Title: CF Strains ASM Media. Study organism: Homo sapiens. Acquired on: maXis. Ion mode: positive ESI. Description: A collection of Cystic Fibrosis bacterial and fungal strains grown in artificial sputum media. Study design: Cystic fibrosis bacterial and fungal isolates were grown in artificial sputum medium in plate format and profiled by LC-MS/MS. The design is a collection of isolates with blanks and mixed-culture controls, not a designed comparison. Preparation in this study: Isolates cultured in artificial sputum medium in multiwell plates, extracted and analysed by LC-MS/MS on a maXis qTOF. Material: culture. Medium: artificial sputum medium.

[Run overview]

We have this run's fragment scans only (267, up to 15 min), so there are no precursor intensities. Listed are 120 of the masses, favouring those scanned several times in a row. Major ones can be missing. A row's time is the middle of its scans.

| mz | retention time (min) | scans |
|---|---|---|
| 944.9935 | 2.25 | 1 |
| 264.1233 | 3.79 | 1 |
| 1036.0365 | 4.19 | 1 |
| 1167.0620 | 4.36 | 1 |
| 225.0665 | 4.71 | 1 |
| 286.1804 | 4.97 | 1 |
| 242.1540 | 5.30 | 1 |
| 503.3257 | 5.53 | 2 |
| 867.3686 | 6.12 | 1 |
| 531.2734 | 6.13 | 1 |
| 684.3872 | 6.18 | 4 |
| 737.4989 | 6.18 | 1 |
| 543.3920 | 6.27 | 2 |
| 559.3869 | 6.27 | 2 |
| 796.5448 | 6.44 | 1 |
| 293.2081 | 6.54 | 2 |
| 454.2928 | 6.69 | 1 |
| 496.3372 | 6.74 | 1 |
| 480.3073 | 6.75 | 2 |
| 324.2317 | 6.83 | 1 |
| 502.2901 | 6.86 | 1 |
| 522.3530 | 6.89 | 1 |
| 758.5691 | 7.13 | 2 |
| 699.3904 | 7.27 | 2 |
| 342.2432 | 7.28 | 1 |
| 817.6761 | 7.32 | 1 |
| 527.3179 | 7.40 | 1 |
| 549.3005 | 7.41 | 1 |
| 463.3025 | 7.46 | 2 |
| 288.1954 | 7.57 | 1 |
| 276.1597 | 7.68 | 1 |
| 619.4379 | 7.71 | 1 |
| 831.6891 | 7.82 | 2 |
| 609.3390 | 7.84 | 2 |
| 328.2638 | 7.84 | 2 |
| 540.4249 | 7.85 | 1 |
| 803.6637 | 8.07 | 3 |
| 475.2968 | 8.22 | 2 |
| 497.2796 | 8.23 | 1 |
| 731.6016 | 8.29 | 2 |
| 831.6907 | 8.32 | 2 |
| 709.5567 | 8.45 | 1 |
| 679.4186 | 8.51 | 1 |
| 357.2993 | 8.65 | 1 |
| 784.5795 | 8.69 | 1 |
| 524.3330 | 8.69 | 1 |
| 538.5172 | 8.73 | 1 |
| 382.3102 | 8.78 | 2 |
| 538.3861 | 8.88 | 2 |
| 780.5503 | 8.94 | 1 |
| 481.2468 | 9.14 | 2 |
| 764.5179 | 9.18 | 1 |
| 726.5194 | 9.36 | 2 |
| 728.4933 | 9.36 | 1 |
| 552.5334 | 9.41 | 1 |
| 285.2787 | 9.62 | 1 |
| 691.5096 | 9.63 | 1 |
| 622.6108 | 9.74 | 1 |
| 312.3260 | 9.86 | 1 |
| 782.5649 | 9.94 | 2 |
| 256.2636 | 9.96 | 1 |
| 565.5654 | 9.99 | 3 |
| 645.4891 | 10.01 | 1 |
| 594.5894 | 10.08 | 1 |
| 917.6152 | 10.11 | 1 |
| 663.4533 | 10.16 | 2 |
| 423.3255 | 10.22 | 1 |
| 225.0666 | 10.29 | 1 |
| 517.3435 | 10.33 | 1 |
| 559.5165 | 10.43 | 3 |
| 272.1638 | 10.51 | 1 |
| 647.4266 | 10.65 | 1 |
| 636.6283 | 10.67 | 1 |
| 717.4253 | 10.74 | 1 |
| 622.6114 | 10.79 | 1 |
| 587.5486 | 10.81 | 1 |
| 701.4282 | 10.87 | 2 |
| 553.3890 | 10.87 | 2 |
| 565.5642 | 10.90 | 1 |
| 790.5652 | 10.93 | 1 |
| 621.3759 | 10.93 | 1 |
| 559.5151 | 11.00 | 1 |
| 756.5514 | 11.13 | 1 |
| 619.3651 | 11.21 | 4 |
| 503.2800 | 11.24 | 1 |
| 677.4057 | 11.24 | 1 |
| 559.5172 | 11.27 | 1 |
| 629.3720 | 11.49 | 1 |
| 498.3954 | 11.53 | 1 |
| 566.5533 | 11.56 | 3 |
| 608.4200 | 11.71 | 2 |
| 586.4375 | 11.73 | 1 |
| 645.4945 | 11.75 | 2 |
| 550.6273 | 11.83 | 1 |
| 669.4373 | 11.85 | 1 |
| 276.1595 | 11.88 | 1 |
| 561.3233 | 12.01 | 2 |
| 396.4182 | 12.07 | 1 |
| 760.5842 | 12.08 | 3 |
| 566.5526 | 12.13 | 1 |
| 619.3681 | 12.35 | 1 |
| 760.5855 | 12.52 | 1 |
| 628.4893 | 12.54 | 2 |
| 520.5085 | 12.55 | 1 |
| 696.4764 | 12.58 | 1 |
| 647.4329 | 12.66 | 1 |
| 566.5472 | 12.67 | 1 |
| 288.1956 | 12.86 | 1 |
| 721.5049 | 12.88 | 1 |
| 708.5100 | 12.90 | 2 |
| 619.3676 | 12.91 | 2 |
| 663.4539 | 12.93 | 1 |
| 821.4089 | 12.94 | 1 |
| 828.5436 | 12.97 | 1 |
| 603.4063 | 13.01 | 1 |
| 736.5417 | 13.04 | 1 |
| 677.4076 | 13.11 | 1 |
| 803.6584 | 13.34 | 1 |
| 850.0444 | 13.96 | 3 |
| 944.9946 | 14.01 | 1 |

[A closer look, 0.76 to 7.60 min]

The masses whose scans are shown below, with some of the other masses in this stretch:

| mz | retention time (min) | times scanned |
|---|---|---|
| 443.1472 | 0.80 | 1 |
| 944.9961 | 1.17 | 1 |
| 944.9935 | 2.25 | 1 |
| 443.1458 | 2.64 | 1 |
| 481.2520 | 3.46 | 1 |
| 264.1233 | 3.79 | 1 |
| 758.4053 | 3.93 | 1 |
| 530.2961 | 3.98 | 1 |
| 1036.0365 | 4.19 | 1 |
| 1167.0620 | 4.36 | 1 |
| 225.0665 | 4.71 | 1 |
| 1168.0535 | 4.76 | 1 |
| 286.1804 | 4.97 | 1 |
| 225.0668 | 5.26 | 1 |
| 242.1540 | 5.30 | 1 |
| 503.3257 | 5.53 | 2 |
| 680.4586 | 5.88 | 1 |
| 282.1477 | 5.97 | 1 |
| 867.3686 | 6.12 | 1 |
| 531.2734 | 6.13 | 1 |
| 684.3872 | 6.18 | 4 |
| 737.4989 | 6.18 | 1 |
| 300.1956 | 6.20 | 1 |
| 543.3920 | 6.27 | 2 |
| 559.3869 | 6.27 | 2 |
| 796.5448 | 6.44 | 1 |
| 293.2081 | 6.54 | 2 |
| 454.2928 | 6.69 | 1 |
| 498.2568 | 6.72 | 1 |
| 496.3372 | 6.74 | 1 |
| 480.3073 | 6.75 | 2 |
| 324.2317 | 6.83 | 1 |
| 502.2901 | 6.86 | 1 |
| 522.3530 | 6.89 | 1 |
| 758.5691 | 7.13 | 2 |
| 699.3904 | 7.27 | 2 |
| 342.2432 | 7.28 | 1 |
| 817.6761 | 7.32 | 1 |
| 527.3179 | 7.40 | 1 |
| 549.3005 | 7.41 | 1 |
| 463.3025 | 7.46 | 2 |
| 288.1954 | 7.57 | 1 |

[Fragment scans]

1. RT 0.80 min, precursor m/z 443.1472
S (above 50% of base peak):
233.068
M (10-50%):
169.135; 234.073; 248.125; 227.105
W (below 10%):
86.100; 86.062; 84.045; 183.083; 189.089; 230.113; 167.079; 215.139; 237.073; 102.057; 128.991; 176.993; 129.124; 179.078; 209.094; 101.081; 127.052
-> [2M+Na]+ of C13H10N2O; best candidate, uncertain: Pyocyanin, C[n+]1c2ccccc2nc2c([O-])cccc21. Another ion of the same compound would help confirm this.

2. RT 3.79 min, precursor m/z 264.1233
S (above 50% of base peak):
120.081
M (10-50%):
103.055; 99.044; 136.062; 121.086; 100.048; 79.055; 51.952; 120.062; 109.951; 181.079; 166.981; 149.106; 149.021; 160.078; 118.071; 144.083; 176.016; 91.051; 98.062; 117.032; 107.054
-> Ion C14H18NO4+, likely [M+H]+ of C14H17NO4; structure open.

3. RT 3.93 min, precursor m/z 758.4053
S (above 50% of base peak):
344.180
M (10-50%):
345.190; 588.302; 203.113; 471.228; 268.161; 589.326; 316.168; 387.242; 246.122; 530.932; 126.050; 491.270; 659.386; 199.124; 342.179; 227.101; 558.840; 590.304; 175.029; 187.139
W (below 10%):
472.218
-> Ion C37H56N7O10+, likely [M+H]+ of C37H55N7O10; structure open. This scan alone may not settle the call.
Chance of each structure for C37H55N7O10 [M+H]+: CC(NC(=O)C(N)C(C)C)C(=O)N1CCCC1C(=O)NC(Cc1ccccc1)C(=O)N1CCCC1C(=O)NC(CCC(=O)O)C(=O)NC(C(=O)O)C(C)C (in silico): 0.16; none of these: 0.84

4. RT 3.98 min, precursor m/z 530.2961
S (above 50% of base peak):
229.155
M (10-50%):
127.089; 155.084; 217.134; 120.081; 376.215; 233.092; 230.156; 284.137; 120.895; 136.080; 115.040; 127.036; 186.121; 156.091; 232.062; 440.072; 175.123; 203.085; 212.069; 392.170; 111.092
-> Tentative composition C27H40N5O6+. This scan alone may not settle the call.
Chance of each structure for C27H39N5O6 [M+H]+: CCC(C)C(NC(=O)C1CCCN1C(=O)C(Cc1ccccc1)NC(=O)C1CCCN1C(=O)CN)C(=O)O: 0.10; CC(C)CC(NC(=O)C1CCCN1C(=O)C(Cc1ccccc1)NC(=O)C1CCCN1C(=O)CN)C(=O)O: 0.05; none of these: 0.85

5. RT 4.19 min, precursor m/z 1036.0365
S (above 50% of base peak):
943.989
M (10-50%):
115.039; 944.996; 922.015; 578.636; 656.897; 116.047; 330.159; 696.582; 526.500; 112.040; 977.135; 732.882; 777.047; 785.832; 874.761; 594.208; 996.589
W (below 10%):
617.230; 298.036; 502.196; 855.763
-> Small ions: 115.039 C5H7O3+, 112.040 C5H6NO2+. No confident formula. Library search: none.

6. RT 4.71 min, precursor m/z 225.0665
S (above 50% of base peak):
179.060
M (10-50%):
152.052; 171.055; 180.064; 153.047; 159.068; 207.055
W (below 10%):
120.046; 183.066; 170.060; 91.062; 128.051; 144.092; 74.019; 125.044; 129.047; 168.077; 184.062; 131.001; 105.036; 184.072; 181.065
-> Mass differences fit H2O to 207.055, CH2O2 to 179.060. [M+H]+ of C13H8N2O2; best candidate, uncertain: phenazine-1-carboxylic acid, O=C(O)c1cccc2nc3ccccc3nc12.
Chance of each structure for C13H8N2O2 [M+H]+: phenazine-1-carboxylic acid, O=C(O)c1cccc2nc3ccccc3nc12: 0.61; none of these: 0.39

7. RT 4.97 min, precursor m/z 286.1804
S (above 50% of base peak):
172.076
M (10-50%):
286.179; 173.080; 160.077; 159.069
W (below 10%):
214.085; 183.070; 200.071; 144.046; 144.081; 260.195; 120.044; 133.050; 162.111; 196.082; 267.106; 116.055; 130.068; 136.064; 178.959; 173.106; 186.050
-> Ion C18H24NO2+, likely [M+H]+ of C18H23NO2; structure open. Likely class: Quinolines and derivatives.

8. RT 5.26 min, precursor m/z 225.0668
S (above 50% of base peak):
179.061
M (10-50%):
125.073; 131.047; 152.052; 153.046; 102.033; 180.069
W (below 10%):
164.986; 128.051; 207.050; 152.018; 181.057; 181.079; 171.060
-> Mass differences fit CH2O2 to 179.061. Likely phenazine-1-carboxylic acid, O=C(O)c1cccc2nc3ccccc3nc12 (C13H8N2O2, [M+H]+). This scan alone may not settle the call.
Chance of each structure for C13H8N2O2 [M+H]+: phenazine-1-carboxylic acid, O=C(O)c1cccc2nc3ccccc3nc12: 0.89; none of these: 0.11

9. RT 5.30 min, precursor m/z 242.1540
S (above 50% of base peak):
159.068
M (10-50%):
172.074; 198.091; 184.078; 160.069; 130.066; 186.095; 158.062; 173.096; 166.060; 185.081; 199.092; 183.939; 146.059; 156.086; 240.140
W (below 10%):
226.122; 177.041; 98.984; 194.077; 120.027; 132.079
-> Ion formula C16H20NO+; adduct and structure open. This scan alone may not settle the call.

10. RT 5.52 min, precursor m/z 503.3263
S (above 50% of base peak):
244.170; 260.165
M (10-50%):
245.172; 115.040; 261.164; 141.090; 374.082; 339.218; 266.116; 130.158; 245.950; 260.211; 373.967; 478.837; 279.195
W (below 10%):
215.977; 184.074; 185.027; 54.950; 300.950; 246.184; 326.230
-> Small ions: 130.158 C8H20N+. No confident formula. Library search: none.

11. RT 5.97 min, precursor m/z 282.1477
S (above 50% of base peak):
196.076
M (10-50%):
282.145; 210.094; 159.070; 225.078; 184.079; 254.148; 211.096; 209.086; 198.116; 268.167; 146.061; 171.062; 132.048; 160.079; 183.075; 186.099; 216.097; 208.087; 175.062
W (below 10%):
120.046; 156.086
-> Tentative composition C18H20NO2+. Some main peaks are unassigned, so the spectrum may be mixed.

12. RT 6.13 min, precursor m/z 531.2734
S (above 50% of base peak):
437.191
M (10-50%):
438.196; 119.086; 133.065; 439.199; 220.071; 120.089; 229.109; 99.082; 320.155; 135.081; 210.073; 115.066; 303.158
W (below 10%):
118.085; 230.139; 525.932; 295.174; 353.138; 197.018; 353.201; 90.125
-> Small ions: 135.081 C9H11O+, 119.086 C9H11+, 118.085 C5H12NO2+. No confident formula. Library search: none.

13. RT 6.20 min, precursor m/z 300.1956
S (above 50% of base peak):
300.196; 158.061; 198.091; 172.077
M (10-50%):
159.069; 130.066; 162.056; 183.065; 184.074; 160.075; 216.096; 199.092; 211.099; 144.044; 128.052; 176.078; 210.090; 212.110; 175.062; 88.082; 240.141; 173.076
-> Small ions: 130.066 C9H8N+. Formula candidates: C19H26NO2+, score 0.74. If right, neutral C19H25NO2, [M+H]+. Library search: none. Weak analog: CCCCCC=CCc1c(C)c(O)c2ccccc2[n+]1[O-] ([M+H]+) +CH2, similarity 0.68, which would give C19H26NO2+.

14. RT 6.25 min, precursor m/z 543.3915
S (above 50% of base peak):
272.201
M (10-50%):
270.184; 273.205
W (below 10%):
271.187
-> Tentative composition C36H51N2O2+. This scan alone may not settle the call.

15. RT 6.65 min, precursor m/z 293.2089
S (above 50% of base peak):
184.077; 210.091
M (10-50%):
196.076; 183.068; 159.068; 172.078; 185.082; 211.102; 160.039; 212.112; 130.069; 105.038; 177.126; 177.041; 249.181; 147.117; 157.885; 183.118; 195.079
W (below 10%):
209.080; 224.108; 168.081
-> No confident formula. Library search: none.

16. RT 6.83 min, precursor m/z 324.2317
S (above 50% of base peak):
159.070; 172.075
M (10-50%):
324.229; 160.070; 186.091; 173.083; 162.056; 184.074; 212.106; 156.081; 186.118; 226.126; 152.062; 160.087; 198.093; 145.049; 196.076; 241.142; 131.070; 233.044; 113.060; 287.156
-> Tentative composition C22H30NO+. Some main peaks are unassigned, so the spectrum may be mixed.

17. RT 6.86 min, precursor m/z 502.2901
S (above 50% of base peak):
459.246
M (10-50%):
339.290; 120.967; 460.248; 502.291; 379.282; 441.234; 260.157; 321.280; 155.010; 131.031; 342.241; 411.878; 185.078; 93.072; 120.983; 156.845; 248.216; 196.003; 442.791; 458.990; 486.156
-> Ion C23H46NNaO7P+, likely [M+Na]+ of C23H46NO7P; structure open.

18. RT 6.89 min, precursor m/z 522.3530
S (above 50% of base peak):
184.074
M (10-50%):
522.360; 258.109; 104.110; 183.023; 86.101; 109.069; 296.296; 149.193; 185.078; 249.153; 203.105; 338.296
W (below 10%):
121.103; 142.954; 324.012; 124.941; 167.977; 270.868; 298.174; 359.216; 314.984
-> Tentative composition C26H53NO7P+. Likely class: Glycerophospholipids.

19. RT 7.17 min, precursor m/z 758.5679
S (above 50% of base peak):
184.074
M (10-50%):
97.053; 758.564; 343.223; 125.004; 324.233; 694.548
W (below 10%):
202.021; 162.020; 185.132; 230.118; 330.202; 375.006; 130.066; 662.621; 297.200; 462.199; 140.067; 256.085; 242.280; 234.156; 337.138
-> Mass differences fit CH2O2 + H2O to 694.548. Tentative composition C42H81NO8P+.

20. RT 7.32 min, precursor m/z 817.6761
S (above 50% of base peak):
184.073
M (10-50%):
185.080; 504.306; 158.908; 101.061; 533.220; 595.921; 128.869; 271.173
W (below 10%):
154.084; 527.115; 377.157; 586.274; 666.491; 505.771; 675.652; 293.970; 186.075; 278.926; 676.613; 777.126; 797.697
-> Tentative composition C46H94N2O7P+. This scan alone may not settle the call.

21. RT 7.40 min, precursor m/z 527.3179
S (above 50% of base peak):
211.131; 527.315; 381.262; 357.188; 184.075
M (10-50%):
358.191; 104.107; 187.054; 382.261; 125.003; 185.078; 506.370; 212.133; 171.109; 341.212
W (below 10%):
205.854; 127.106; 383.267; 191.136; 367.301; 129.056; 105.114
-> Mass differences fit C6H10O4 to 381.262. Small ions: 105.114 C3H13N4+, 104.107 C5H14NO+. No confident formula. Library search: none.

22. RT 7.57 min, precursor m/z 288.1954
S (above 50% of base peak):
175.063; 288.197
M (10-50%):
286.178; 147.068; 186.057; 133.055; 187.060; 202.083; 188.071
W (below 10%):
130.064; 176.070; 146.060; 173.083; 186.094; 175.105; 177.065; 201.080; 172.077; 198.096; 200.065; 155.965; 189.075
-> Ion formula C18H26NO2+; adduct and structure open. This scan alone may not settle the call.

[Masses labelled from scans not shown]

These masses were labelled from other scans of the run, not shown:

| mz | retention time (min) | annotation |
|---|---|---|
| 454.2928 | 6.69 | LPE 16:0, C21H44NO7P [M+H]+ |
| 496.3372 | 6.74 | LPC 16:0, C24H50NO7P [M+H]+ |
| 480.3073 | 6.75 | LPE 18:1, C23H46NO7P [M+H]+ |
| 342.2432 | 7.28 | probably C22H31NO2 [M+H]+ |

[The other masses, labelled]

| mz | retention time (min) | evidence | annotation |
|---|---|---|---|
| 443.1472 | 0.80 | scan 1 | tentatively Pyocyanin, C13H10N2O [2M+Na]+ |
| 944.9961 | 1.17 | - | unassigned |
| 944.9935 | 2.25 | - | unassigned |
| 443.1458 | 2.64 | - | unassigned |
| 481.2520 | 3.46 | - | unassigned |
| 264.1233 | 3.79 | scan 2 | probably C14H17NO4 [M+H]+ |
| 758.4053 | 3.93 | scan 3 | probably C37H55N7O10 [M+H]+ |
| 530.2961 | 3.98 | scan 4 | tentatively C27H40N5O6+ |
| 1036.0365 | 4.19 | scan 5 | unassigned |
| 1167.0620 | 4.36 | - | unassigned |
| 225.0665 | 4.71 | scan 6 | tentatively phenazine-1-carboxylic acid, C13H8N2O2 [M+H]+ |
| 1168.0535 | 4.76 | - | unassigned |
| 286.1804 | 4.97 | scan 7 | probably C18H23NO2 [M+H]+ |
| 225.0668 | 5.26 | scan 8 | likely phenazine-1-carboxylic acid, C13H8N2O2 [M+H]+ |
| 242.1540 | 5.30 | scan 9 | probably C16H20NO+ |
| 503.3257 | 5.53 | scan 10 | unassigned |
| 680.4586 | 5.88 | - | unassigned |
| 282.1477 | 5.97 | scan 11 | tentatively C18H20NO2+ (the spectrum may be mixed) |
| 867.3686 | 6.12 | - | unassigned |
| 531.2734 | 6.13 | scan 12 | unassigned |
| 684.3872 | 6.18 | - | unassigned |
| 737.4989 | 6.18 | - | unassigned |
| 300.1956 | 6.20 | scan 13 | unassigned |
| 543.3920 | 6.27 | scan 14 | tentatively C36H51N2O2+ |
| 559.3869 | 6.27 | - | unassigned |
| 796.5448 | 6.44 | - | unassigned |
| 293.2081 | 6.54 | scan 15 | unassigned |
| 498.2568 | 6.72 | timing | probably [M+2Na-H]+ of the molecule that gives 454.2928 (LPE 16:0) |
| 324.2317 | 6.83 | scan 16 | tentatively C22H30NO+ (the spectrum may be mixed) |
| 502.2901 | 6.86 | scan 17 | probably C23H46NO7P [M+Na]+ |
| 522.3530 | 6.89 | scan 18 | tentatively C26H53NO7P+ |
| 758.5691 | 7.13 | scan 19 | tentatively C42H81NO8P+ |
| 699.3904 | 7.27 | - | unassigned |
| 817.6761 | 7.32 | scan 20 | tentatively C46H94N2O7P+ |
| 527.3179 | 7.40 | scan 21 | unassigned |
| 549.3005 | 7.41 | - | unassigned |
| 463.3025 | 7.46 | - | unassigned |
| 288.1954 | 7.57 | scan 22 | probably C18H26NO2+ |

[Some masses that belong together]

- At 6.69 min, 2 masses probably come from one molecule, LPE 16:0 (C21H44NO7P): 454.2928 [M+H]+ and 498.2568 [M+2Na-H]+.